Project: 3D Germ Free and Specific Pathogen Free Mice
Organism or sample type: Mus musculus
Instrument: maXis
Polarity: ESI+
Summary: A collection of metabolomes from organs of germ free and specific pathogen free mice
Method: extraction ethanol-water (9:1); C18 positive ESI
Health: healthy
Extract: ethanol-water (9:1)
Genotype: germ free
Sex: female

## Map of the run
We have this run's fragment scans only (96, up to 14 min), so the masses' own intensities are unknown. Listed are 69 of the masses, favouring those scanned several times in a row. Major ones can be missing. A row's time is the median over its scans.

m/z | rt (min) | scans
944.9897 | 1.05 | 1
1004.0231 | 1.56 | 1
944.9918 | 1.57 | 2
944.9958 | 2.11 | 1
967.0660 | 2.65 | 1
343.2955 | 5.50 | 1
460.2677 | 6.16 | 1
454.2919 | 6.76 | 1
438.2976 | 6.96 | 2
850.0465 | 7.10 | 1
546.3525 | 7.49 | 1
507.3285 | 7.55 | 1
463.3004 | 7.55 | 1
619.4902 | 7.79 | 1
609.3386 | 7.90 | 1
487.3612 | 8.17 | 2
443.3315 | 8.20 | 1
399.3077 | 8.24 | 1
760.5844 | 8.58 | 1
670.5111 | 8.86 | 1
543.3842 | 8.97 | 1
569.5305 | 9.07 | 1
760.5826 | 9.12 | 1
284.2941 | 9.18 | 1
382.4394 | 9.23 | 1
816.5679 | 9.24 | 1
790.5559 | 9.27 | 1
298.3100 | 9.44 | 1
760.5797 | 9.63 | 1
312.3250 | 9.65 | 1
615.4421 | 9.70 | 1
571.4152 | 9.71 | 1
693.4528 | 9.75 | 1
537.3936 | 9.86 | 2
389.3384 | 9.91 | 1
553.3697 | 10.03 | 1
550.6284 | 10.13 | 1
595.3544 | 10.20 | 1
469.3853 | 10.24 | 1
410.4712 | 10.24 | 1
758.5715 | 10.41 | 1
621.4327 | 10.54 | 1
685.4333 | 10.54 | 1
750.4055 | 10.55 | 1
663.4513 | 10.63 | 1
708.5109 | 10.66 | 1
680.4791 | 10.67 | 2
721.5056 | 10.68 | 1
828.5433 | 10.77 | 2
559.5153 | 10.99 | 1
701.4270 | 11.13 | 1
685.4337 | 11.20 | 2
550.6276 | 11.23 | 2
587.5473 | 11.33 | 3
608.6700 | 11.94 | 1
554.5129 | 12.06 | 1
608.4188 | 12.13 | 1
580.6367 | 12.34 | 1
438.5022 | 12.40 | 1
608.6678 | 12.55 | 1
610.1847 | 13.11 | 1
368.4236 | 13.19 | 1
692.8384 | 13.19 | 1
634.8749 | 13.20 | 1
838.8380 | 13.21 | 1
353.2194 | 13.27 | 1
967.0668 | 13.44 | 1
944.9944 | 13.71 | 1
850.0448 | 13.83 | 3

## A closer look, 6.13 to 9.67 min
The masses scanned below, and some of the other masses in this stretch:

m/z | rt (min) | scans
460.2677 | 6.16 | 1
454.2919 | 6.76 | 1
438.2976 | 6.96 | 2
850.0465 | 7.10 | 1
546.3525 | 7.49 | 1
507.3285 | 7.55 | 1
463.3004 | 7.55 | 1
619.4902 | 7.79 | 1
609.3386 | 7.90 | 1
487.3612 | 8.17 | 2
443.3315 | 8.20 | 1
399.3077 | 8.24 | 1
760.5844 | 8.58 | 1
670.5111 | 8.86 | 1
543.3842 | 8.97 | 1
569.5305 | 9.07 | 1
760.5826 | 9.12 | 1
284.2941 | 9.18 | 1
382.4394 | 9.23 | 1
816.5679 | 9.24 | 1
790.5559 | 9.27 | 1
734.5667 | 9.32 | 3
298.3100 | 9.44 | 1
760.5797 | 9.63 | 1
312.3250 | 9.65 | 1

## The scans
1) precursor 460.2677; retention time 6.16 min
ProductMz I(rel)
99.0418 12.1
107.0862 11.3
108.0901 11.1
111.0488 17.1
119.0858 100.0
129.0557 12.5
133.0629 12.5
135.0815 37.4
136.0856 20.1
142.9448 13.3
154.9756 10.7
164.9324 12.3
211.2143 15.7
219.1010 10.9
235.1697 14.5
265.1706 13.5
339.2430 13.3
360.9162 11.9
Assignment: Low-mass fragments fit 119.0858 C9H11+, 107.0862 C8H11+.

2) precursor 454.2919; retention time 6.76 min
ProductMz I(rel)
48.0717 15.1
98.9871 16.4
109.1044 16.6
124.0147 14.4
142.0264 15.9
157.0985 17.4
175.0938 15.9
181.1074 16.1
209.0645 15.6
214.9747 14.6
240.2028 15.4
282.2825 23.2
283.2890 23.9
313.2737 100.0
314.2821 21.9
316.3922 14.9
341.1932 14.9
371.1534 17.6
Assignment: [M+H]+ of LPE 16:0, C21H44NO7P (rule-based lipid annotation). Branching and the place of the chain on the backbone are not determined.
Assigned peaks:
  124.0147 = C6H4O3+•
  142.0264 = C2H9NO4P+
  313.2737 = C19H37O3+

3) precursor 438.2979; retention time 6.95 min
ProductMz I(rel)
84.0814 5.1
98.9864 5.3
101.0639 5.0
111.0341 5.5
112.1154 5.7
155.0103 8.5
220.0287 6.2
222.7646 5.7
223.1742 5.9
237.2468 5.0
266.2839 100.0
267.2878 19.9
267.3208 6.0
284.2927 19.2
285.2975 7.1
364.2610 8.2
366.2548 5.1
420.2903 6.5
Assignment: Tentatively the lipid LPE O-16:1 (C21H44NO6P, [M+H]+). This scan alone may not settle the call.
Assigned peaks:
  84.0814 = C5H10N+
  155.0103 = C3H8O5P+
  266.2839 = C18H36N+
  364.2610 = C18H39NO4P+

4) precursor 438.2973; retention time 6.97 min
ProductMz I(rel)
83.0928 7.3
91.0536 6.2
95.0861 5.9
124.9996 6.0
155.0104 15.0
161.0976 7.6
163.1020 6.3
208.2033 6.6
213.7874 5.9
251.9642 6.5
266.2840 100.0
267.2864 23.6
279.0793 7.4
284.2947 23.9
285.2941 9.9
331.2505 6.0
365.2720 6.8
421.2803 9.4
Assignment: Tentatively the lipid LPE O-16:1 (C21H44NO6P, [M+H]+).
Assigned peaks:
  91.0536 = C7H7+
  95.0861 = C7H11+
  124.9996 = C2H6O4P+
  155.0104 = C3H8O5P+
  266.2840 = C18H36N+
  284.2947 = C18H38NO+

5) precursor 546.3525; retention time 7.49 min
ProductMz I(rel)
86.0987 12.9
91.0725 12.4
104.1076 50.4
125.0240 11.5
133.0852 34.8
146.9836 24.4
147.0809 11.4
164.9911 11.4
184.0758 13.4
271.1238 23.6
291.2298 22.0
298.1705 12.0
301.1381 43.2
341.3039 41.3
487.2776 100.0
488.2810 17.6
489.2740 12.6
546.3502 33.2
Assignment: Tentatively the lipid LPC 18:0 (C26H54NO7P, [M+Na]+).
Assigned peaks:
  104.1076 = C5H14NO+
  125.0240 = C6H5O3+
  146.9836 = C4H4O4P+
  147.0809 = C10H11O+
  184.0758 = C12H10NO+
  291.2298 = C17H32NaO2+
  341.3039 = C21H41O3+
  487.2776 = C23H45NaO7P+
  546.3502 = precursor

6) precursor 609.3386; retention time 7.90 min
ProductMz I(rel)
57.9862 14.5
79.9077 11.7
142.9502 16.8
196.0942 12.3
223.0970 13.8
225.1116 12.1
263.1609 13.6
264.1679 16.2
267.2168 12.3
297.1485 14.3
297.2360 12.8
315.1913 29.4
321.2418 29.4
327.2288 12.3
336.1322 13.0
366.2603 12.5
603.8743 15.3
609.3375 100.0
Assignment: Ion formula probably C34H50NaO8+. This ion alone may not settle the call.

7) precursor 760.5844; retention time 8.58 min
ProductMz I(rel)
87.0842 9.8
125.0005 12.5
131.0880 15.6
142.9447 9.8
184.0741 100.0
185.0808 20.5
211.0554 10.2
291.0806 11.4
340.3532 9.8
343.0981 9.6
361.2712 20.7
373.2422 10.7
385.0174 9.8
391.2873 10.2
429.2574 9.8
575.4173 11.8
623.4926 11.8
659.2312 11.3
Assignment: Lipid: PC 34:1 (C42H82NO8P, [M+H]+).
Assigned peaks:
  125.0005 = C2H6O4P+
  184.0741 = C5H15NO4P+
  185.0808 = C9H13O4+
  391.2873 = C27H37NO+•

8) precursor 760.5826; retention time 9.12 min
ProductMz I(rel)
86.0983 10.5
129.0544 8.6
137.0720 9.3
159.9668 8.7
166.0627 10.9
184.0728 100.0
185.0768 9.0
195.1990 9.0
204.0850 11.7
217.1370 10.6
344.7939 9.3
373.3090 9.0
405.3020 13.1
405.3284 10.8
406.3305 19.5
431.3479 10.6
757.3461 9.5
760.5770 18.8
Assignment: Lipid: PC 34:1 (C42H82NO8P, [M+H]+). Sum composition; the individual chains are not resolved.
Assigned peaks:
  129.0544 = C6H9O3+
  166.0627 = C5H13NO3P+
  184.0728 = C5H15NO4P+
  373.3090 = C25H41O2+
  406.3305 = C25H44NO3+
  760.5770 = precursor

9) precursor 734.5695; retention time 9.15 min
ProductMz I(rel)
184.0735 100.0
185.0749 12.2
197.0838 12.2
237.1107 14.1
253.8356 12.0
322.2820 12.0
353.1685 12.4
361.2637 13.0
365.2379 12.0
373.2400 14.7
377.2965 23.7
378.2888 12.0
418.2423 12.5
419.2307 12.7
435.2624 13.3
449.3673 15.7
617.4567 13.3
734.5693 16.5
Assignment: Fragments are those of a phosphatidylcholine. Mass fits PC 32:0, C40H80NO8P, as [M+H]+.
Assigned peaks:
  184.0735 = C5H15NO4P+
  197.0838 = C13H11NO+•
  237.1107 = C13H17O4+
  734.5693 = precursor

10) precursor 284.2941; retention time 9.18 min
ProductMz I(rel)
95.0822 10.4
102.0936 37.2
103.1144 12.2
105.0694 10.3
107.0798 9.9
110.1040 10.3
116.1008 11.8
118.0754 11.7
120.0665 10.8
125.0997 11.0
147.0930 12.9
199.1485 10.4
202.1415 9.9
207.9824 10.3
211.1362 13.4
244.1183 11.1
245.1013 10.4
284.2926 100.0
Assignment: No annotation.

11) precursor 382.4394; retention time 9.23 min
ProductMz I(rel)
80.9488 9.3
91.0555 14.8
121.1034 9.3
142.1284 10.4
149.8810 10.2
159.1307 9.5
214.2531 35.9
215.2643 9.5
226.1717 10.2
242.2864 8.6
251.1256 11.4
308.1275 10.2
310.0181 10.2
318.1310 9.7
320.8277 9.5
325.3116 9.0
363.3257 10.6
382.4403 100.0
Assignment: Ion formula probably C26H56N+.

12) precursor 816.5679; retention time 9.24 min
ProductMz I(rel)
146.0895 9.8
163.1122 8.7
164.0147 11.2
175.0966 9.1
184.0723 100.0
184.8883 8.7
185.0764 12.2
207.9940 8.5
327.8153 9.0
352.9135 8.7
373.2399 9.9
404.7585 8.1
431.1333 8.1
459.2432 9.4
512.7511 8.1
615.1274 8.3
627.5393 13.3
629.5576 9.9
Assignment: Tentatively the lipid PC 36:3;O2 (C44H82NO10P, [M+H]+). This scan alone may not settle the call.
Assigned peaks:
  163.1122 = C11H15O+
  175.0966 = C8H15O4+
  184.0723 = C5H15NO4P+

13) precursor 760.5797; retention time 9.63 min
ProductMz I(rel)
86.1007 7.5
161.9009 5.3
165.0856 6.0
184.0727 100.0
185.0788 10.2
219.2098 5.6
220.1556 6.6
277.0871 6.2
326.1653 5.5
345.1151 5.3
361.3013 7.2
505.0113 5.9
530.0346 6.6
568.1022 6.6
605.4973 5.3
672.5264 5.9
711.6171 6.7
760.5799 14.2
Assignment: Fragments are those of a phosphatidylcholine. Mass fits PC 34:1, C42H82NO8P, as [M+H]+.
Assigned peaks:
  184.0727 = C5H15NO4P+
  219.2098 = C16H27+
  220.1556 = C10H22NO4+
  760.5799 = precursor

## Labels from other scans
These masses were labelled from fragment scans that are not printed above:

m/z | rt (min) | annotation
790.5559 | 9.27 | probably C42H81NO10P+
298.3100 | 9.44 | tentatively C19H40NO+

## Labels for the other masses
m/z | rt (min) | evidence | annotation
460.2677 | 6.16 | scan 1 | unknown
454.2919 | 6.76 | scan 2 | LPE 16:0, C21H44NO7P [M+H]+
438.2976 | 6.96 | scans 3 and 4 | tentatively LPE O-16:1, C21H44NO6P [M+H]+
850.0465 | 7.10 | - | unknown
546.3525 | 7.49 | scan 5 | tentatively LPC 18:0, C26H54NO7P [M+Na]+
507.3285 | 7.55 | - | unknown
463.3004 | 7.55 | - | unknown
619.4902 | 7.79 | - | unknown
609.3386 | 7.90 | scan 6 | tentatively C34H50NaO8+
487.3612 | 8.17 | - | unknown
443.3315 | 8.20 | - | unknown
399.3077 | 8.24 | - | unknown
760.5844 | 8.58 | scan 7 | PC 34:1, C42H82NO8P [M+H]+
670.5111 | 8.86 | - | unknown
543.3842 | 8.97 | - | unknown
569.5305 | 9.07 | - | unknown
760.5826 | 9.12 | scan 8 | PC 34:1, C42H82NO8P [M+H]+
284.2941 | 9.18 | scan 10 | unknown
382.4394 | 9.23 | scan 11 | tentatively C26H56N+
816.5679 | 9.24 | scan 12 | tentatively PC 36:3;O2, C44H82NO10P [M+H]+
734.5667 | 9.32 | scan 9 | PC 32:0, C40H80NO8P [M+H]+
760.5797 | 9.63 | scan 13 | PC 34:1, C42H82NO8P [M+H]+
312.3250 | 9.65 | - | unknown